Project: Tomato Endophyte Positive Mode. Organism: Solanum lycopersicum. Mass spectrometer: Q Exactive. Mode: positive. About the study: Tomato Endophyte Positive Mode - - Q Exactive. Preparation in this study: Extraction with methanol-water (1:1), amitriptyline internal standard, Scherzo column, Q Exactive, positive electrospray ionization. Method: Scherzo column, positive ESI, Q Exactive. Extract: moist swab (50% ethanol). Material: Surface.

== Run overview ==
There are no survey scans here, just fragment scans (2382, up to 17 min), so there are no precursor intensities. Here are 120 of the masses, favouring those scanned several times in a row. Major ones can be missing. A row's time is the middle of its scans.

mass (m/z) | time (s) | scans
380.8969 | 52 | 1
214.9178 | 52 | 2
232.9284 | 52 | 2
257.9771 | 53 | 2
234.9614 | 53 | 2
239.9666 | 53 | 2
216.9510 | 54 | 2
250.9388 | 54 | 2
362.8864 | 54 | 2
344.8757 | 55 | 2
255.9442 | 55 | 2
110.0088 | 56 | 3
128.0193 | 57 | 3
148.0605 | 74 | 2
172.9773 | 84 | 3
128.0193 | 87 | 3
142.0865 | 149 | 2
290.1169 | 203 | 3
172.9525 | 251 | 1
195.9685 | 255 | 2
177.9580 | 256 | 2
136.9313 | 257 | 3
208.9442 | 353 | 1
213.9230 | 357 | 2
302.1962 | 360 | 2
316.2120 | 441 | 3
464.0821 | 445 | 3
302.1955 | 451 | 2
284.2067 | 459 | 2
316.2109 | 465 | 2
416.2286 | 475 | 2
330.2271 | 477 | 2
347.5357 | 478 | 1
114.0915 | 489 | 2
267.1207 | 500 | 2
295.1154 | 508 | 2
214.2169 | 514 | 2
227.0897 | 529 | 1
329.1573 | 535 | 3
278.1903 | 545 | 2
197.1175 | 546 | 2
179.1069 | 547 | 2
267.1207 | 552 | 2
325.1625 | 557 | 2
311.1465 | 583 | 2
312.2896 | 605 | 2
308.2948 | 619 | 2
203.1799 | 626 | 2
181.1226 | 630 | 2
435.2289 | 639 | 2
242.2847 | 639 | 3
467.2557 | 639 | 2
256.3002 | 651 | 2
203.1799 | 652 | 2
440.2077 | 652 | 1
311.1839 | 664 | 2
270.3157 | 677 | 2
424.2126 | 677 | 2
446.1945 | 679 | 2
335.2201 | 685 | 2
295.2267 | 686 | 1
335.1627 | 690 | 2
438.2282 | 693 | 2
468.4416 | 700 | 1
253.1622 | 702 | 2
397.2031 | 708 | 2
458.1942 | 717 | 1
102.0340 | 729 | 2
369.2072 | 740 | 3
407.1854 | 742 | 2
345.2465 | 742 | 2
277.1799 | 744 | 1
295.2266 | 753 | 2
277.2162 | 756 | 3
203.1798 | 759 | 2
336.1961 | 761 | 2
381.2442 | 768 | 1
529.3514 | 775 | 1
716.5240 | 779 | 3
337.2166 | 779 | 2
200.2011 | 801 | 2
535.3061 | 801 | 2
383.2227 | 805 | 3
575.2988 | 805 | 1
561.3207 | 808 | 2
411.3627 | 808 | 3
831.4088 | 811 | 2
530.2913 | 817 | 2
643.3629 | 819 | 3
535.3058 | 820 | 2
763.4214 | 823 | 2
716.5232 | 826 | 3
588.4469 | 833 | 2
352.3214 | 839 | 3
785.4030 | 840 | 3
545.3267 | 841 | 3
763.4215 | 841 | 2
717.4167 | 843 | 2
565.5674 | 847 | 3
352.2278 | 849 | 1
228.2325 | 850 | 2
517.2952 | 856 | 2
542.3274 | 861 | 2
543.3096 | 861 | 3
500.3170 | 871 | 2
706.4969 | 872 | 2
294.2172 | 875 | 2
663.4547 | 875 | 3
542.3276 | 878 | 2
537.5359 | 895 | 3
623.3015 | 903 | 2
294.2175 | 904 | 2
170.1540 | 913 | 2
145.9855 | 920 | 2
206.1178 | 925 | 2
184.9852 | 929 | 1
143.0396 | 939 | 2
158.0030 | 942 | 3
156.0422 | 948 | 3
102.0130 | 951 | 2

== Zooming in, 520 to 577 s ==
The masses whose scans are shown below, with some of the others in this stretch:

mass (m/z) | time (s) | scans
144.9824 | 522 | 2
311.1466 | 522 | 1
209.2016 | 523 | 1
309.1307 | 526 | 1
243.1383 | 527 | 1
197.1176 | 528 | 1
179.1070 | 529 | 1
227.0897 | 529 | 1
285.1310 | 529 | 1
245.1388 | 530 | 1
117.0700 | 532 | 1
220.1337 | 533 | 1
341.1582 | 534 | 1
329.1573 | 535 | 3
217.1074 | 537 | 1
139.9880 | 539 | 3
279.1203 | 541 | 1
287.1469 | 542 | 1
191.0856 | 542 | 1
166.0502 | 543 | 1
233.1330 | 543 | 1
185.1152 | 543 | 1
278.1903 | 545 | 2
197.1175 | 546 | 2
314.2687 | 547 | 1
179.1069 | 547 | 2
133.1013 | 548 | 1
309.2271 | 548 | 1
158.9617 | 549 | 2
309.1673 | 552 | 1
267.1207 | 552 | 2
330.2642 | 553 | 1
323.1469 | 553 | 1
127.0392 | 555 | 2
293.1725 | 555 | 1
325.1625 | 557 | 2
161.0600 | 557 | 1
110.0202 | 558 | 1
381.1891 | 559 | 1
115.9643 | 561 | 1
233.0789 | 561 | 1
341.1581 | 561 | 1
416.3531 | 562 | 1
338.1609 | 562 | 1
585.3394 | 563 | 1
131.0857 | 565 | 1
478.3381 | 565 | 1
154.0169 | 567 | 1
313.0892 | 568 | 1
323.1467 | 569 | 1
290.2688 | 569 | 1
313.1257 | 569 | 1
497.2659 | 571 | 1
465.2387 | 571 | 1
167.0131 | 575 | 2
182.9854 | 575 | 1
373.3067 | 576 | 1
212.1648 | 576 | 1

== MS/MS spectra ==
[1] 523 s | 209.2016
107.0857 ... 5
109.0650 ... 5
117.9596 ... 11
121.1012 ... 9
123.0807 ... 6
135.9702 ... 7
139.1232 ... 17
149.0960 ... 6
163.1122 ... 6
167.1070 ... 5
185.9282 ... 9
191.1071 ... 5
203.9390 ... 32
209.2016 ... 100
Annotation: Tentative composition C13H25N2+. This scan alone may not settle the call.

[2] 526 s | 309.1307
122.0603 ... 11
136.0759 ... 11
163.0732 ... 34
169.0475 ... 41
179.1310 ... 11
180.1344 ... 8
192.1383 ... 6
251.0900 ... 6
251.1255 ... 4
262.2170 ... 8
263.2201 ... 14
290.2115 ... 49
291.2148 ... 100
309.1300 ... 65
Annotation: Ion formula C14H22NaO6+; adduct and structure open. This scan alone may not settle the call.

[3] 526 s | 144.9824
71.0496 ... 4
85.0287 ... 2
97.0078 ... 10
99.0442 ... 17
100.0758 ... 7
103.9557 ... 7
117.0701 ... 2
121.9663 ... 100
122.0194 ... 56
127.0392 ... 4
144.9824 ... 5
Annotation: Likely inorganic or metal-containing ion. This scan alone may not settle the call. Confidence 0.78.

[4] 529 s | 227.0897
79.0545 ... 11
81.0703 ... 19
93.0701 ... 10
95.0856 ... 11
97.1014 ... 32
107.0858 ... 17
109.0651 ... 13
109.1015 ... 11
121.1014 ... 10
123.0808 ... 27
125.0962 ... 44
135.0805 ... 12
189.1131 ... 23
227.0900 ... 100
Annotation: By mass alone: 121.1014 C9H13+, 97.1014 C7H13+, 95.0856 C7H11+, 93.0701 C7H9+, 81.0703 C6H9+.

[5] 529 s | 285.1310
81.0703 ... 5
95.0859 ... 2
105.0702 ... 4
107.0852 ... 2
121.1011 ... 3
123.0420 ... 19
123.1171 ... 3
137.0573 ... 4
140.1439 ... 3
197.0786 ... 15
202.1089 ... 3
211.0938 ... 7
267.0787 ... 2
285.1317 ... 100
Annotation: Tentative composition C12H22NaO6+. Confidence 0.65.
Assigned peaks:
81.0703 C6H9+
95.0859 C7H11+ (loss of C5H11NaO6)
105.0702 C8H9+
107.0852 C8H11+
121.1011 C9H13+
123.0420 C5H8NaO2+ (loss of C7H14O4)
123.1171 C9H15+ (loss of C3H7NaO6)
137.0573 C6H10NaO2+ (loss of C6H12O4)
197.0786 C8H14NaO4+ (loss of C4H8O2)
211.0938 C9H16NaO4+ (loss of C3H6O2)
285.1317 C12H22NaO6+ (precursor)

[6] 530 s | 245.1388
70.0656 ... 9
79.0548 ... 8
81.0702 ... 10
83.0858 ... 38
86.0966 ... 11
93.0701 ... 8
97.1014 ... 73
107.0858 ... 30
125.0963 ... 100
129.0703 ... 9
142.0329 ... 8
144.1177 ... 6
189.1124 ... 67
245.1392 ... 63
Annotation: Losses from the precursor: C6H10O5 to 83.0858. By mass alone: 107.0858 C8H11+, 97.1014 C7H13+, 93.0701 C7H9+, 86.0966 C5H12N+, 83.0858 C6H11+, 81.0702 C6H9+, 79.0548 C6H7+, 70.0656 C4H8N+.

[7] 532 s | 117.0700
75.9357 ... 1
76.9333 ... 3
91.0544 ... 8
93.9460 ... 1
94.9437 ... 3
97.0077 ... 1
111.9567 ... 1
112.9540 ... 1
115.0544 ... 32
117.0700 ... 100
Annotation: Ion formula C9H9+; adduct and structure open.

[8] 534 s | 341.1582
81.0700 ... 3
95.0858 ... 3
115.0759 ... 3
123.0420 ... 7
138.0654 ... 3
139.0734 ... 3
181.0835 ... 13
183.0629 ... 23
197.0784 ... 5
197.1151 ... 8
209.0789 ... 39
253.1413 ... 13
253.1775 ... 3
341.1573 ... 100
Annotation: Tentative composition C15H26NaO7+. Confidence 0.60.
Assigned peaks:
81.0700 C6H9+
95.0858 C7H11+
115.0759 C6H11O2+
123.0420 C5H8NaO2+
139.0734 C6H12NaO2+
181.0835 C8H14NaO3+ (loss of C7H12O4)
183.0629 C7H12NaO4+ (loss of C8H14O3)
197.0784 C8H14NaO4+ (loss of C7H12O3)
197.1151 C9H18NaO3+ (loss of C6H8O4)
209.0789 C9H14NaO4+ (loss of C6H12O3)
253.1413 C12H22NaO4+ (loss of C3H4O3)
253.1775 C13H26NaO3+ (loss of C2O4)
341.1573 C15H26NaO7+ (precursor)

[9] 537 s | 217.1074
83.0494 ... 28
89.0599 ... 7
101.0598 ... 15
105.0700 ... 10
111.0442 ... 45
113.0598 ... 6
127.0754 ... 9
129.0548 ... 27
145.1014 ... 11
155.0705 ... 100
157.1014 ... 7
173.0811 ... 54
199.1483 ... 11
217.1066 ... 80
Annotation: Tentatively Lactone G (AA-DEG), O=C1CCCCC(=O)OCCOCCO1 (C10H16O5, [M+H]+). Confidence 0.61.
Assigned peaks:
83.0494 C5H7O+ (loss of C5H10O4)
89.0599 C4H9O2+ (loss of C6H8O3)
101.0598 C5H9O2+ (loss of C5H8O3)
105.0700 C8H9+
111.0442 C6H7O2+ (loss of C4H10O3)
113.0598 C6H9O2+ (loss of C4H8O3)
127.0754 C7H11O2+ (loss of C3H6O3)
129.0548 C6H9O3+ (loss of C4H8O2)
155.0705 C8H11O3+ (loss of C2H6O2)
173.0811 C8H13O4+ (loss of C2H4O)
217.1066 C10H17O5+ (precursor)
Structure candidates for C10H16O5 [M+H]+, most likely first:
0.61 Lactone G (AA-DEG), O=C1CCCCC(=O)OCCOCCO1
0.39 none of these

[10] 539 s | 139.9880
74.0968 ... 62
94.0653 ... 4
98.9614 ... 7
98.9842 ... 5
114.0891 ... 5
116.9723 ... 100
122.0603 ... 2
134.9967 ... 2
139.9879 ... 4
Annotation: Likely inorganic or metal-containing ion. This scan alone may not settle the call. Confidence 0.78.

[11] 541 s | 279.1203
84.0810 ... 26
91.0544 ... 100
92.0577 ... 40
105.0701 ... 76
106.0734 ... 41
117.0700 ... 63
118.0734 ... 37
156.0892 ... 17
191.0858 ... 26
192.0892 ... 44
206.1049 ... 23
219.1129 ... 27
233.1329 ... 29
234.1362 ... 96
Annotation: By mass alone: 117.0700 C9H9+, 105.0701 C8H9+, 91.0544 C7H7+, 84.0810 C5H10N+.

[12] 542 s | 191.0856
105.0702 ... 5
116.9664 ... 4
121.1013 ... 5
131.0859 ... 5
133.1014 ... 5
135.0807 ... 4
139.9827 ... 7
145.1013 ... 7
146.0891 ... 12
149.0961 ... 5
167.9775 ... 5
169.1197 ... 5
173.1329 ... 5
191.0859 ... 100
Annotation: Ion formula C15H11+; adduct and structure open. Possibly formed in the source.

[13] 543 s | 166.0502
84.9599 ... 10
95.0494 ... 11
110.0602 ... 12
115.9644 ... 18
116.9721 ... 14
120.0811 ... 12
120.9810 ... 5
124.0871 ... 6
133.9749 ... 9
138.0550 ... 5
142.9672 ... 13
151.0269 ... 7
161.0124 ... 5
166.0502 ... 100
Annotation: Tentative composition C8H8NO3+.

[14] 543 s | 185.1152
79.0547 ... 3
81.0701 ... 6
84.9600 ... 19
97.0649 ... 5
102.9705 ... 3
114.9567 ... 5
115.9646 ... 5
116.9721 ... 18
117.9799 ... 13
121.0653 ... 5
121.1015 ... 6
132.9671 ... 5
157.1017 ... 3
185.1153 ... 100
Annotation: Likely inorganic or metal-containing ion. This scan alone may not settle the call. Confidence 0.78.

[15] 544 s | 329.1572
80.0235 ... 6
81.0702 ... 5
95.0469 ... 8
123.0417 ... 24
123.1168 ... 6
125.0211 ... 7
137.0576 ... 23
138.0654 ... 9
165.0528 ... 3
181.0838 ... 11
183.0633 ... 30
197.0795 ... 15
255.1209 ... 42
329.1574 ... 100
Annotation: C14H26NaO7+; most likely C14H26O7 as [M+Na]+. No structure assigned. Confidence 0.81.
Assigned peaks:
81.0702 C6H9+
95.0469 C4H8NaO+
123.0417 C5H8NaO2+
123.1168 C9H15+
125.0211 C4H6NaO3+
137.0576 C6H10NaO2+ (loss of C8H16O5)
165.0528 C7H10NaO3+ (loss of C7H16O4)
181.0838 C8H14NaO3+ (loss of C6H12O4)
183.0633 C7H12NaO4+ (loss of C7H14O3)
197.0795 C8H14NaO4+ (loss of C6H12O3)
255.1209 C11H20NaO5+ (loss of C3H6O2)
329.1574 C14H26NaO7+ (precursor)

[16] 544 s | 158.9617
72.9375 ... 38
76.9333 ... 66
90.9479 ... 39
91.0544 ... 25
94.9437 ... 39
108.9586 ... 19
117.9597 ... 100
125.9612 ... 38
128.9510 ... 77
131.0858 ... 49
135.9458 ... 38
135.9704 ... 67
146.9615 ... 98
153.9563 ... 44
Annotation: Likely salt cluster ion. This scan alone may not settle the call. Confidence 0.76.

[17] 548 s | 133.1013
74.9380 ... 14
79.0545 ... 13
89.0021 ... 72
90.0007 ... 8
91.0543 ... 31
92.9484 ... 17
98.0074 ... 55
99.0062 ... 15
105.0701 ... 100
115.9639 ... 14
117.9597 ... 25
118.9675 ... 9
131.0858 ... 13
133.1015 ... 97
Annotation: Ion formula C10H13+; adduct and structure open. Possibly formed in the source.

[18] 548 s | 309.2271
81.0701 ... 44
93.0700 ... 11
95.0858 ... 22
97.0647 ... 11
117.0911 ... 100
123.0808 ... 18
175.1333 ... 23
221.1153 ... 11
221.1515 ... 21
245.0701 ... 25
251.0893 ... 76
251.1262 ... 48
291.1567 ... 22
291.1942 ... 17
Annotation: By mass alone: 95.0858 C7H11+, 93.0700 C7H9+, 81.0701 C6H9+.

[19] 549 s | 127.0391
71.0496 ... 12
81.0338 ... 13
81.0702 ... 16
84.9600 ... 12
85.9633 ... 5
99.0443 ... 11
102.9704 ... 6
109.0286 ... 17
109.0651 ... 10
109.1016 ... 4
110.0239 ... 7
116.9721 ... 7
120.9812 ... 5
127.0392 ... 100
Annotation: Ion formula C6H7O3+; adduct and structure open. This scan alone may not settle the call.

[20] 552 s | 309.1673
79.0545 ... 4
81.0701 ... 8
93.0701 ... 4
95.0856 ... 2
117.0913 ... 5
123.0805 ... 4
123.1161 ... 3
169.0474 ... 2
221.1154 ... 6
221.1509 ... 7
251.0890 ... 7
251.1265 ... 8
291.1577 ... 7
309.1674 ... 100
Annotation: Losses from the precursor: H2O to 291.1577. By mass alone: 95.0856 C7H11+, 93.0701 C7H9+, 81.0701 C6H9+, 79.0545 C6H7+.

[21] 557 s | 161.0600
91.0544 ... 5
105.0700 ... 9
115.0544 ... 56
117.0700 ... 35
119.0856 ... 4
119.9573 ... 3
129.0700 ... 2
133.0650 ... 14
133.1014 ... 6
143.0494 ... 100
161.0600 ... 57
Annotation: C10H9O2+; most likely C10H8O2 as [M+H]+. No structure assigned. Confidence 0.88.
Assigned peaks:
91.0544 C7H7+ (loss of C3H2O2)
105.0700 C8H9+ (loss of C2O2)
115.0544 C9H7+ (loss of CH2O2)
117.0700 C9H9+ (loss of CO2)
133.0650 C9H9O+ (loss of CO)
143.0494 C10H7O+ (loss of H2O)
161.0600 C10H9O2+ (precursor)

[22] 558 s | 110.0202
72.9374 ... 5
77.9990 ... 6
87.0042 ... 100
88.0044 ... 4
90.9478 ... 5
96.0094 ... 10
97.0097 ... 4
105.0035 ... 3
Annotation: Likely inorganic or metal-containing ion. Confidence 0.92.

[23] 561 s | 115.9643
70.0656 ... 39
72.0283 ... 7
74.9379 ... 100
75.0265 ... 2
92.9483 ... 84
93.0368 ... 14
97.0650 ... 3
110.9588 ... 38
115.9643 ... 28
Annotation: Likely inorganic or metal-containing ion. Confidence 0.80.

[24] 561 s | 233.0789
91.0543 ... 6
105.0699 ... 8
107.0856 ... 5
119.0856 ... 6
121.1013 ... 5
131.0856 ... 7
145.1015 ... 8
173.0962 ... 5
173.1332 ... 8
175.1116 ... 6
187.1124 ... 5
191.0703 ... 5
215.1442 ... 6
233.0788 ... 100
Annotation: C11H14NaO4+; most likely C11H14O4 as [M+Na]+. No structure assigned. Confidence 0.76.
Assigned peaks:
91.0543 C7H7+ (loss of C4H7NaO4)
105.0699 C8H9+ (loss of C3H5NaO4)
107.0856 C8H11+ (loss of C3H3NaO4)
119.0856 C9H11+ (loss of C2H3NaO4)
121.1013 C9H13+ (loss of C2HNaO4)
131.0856 C10H11+ (loss of CH3NaO4)
191.0703 C11H11O3+
233.0788 C11H14NaO4+ (precursor)

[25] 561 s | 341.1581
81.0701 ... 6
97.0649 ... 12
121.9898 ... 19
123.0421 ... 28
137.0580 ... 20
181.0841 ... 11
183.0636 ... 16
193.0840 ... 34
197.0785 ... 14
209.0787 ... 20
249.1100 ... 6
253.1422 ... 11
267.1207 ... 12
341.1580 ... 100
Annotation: C15H26NaO7+; most likely C15H26O7 as [M+Na]+. No structure assigned. Confidence 0.78.
Assigned peaks:
81.0701 C6H9+
97.0649 C6H9O+
123.0421 C5H8NaO2+
137.0580 C6H10NaO2+
181.0841 C8H14NaO3+ (loss of C7H12O4)
183.0636 C7H12NaO4+ (loss of C8H14O3)
193.0840 C9H14NaO3+ (loss of C6H12O4)
197.0785 C8H14NaO4+ (loss of C7H12O3)
209.0787 C9H14NaO4+ (loss of C6H12O3)
249.1100 C12H18NaO4+ (loss of C3H8O3)
253.1422 C12H22NaO4+ (loss of C3H4O3)
267.1207 C12H20NaO5+ (loss of C3H6O2)
341.1580 C15H26NaO7+ (precursor)

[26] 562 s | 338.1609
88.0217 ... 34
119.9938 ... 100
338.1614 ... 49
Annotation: Tentative formulas, best first: C18H28NOS2+, score 0.70. If right, neutral C18H27NOS2, [M+H]+. If C18H28NOS2+: fragments: 119.9938 C3H6NS2+, 88.0217 C3H6NS+.

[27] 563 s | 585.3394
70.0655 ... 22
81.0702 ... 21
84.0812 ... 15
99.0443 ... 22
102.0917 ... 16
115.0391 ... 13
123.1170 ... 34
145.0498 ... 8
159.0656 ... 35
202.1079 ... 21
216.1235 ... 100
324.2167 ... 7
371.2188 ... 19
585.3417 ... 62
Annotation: Tentative composition C29H49N2O10+. Confidence 0.58.
Assigned peaks:
70.0655 C4H8N+
81.0702 C6H9+
84.0812 C5H10N+
99.0443 C5H7O2+
102.0917 C5H12NO+
115.0391 C5H7O3+
123.1170 C9H15+
145.0498 C6H9O4+
159.0656 C7H11O4+
202.1079 C9H16NO4+
216.1235 C10H18NO4+
324.2167 C18H30NO4+
371.2188 C18H31N2O6+
585.3417 C29H49N2O10+ (precursor)

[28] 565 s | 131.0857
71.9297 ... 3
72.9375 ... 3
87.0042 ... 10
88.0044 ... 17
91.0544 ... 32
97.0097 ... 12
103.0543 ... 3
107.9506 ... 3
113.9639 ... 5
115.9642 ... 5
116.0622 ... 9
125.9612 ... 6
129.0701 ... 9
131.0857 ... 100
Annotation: Tentative composition C10H11+.

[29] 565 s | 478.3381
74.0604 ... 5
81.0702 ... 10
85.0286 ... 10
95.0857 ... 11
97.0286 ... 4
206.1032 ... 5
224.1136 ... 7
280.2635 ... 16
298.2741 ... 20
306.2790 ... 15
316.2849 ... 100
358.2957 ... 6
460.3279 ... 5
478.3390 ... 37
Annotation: A weak lead: HexCer 18:0;O2, C24H47NO8, [M+H]+. Confidence 0.58.
Assigned peaks:
74.0604 C3H8NO+
81.0702 C6H9+
85.0286 C4H5O2+
95.0857 C7H11+
97.0286 C5H5O2+
206.1032 C8H16NO5+
224.1136 C8H18NO6+
280.2635 C18H34NO+ (loss of C6H14O7)
298.2741 C18H36NO2+ (loss of C6H12O6)
316.2849 C18H38NO3+ (loss of C6H10O5)
358.2957 C20H40NO4+ (loss of C4H8O4)
460.3279 C24H46NO7+ (loss of H2O)
478.3390 C24H48NO8+ (precursor)

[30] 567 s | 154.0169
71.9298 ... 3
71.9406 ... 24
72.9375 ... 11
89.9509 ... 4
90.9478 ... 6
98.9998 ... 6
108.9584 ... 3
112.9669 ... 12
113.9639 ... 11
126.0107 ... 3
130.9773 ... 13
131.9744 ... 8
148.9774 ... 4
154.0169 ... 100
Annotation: Tentative composition C6H5ClN3+.

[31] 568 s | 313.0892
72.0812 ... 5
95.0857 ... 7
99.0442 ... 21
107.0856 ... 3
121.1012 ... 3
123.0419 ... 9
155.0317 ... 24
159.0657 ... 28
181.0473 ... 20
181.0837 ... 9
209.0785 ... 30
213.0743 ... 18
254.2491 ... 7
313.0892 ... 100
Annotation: C12H18NaO8+; most likely C12H18O8 as [M+Na]+. No structure assigned. Confidence 0.74.
Assigned peaks:
95.0857 C7H11+
99.0442 C5H7O2+
107.0856 C8H11+
121.1012 C9H13+ (loss of C3H5NaO8)
123.0419 C5H8NaO2+ (loss of C7H10O6)
155.0317 C5H8NaO4+ (loss of C7H10O4)
159.0657 C7H11O4+ (loss of C5H7NaO4)
181.0473 C7H10NaO4+ (loss of C5H8O4)
181.0837 C8H14NaO3+ (loss of C4H4O5)
209.0785 C9H14NaO4+ (loss of C3H4O4)
213.0743 C8H14NaO5+ (loss of C4H4O3)
313.0892 C12H18NaO8+ (precursor)
Structure candidates for C12H18O8 [M+Na]+, most likely first:
0.10 COC(=O)CCC(=O)OCCOC(=O)CCC(=O)OC
0.05 2-(2-acetyloxypropanoyloxy)ethyl 2-acetyloxypropanoate, CC(=O)OC(C)C(=O)OCCOC(=O)C(C)OC(C)=O
0.85 none of these

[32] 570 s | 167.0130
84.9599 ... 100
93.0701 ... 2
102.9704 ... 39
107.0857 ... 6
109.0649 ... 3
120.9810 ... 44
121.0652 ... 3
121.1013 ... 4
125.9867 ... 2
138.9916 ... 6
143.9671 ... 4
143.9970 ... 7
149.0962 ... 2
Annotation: Likely calcium adduct ion: CaC5H7N2O2+. Confidence 0.54.

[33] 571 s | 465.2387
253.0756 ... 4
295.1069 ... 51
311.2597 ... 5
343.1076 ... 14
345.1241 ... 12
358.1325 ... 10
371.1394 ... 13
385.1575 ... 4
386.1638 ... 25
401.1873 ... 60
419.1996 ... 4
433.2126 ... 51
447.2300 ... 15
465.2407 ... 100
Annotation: Losses from the precursor: H2O to 447.2300, CH4O to 433.2126.

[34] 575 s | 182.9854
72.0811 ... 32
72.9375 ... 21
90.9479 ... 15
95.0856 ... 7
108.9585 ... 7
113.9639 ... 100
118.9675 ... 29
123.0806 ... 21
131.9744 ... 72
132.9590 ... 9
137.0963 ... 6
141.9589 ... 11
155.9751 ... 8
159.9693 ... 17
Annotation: Likely inorganic or metal-containing ion. Confidence 0.80.

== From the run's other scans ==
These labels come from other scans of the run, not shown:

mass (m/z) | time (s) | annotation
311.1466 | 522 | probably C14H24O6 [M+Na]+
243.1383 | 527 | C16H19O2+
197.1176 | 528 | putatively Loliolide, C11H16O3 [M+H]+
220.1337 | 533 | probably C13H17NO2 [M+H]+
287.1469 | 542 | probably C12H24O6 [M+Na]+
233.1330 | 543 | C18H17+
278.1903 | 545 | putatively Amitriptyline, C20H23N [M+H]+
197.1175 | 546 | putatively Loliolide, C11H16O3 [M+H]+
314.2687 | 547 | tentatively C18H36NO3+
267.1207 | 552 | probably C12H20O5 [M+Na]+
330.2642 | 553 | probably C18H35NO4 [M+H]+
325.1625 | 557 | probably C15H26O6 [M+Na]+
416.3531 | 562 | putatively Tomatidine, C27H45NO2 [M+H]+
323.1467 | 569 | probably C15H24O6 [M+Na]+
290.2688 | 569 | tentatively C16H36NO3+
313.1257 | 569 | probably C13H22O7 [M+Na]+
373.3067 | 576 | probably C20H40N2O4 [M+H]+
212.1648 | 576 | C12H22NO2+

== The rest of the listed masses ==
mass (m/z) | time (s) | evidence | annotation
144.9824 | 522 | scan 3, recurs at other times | probably an inorganic or metal-containing ion (perhaps background, or a peak's tail)
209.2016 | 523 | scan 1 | tentatively C13H25N2+
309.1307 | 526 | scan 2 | probably C14H22NaO6+
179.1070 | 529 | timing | probably [M+H-H2O]+ of the molecule that gives 197.1176 (putatively Loliolide)
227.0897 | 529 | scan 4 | no label
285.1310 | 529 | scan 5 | tentatively C12H22NaO6+
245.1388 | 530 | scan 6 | no label
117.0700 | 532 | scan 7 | probably C9H9+
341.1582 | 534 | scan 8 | tentatively C15H26NaO7+
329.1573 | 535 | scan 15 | probably C14H26O7 [M+Na]+
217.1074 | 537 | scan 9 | tentatively Lactone G (AA-DEG), C10H16O5 [M+H]+, usually a lab contaminant
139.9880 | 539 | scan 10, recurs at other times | probably an inorganic or metal-containing ion (perhaps background, or a peak's tail)
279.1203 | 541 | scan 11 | no label
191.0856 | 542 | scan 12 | probably C15H11+
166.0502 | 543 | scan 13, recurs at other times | tentatively C8H8NO3+ (perhaps background, or a peak's tail)
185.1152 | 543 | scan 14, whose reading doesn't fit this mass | no label
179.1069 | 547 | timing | probably [M+H-H2O]+ of the molecule that gives 197.1175 (putatively Loliolide)
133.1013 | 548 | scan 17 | probably C10H13+
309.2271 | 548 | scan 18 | no label
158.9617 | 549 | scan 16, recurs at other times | probably a salt cluster ion (perhaps background, or a peak's tail)
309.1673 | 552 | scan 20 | no label
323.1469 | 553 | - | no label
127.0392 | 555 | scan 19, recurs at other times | probably C6H7O3+ (perhaps background, or a peak's tail)
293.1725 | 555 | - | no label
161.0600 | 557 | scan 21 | probably C10H8O2 [M+H]+
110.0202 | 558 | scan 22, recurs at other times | probably an inorganic or metal-containing ion (perhaps background, or a peak's tail)
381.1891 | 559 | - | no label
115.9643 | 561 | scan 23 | probably an inorganic or metal-containing ion
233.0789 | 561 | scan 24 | probably C11H14O4 [M+Na]+
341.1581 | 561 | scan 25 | probably C15H26O7 [M+Na]+
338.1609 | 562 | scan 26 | no label
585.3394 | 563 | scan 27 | tentatively C29H49N2O10+
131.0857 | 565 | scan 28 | tentatively C10H11+
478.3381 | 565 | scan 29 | tentatively HexCer 18:0;O2, C24H47NO8 [M+H]+
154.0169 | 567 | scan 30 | tentatively C6H5ClN3+
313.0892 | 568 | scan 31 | probably C12H18O8 [M+Na]+
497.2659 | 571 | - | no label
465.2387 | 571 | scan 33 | no label
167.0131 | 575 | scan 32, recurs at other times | probably a calcium adduct ion (perhaps background, or a peak's tail)
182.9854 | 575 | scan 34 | probably an inorganic or metal-containing ion

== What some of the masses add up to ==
- At 528 s, 2 masses probably come from one molecule, putatively Loliolide (C11H16O3): 197.1176 [M+H]+ and 179.1070 [M+H-H2O]+.
- At 546 s, 2 masses probably come from one molecule, putatively Loliolide (C11H16O3): 197.1175 [M+H]+ and 179.1069 [M+H-H2O]+.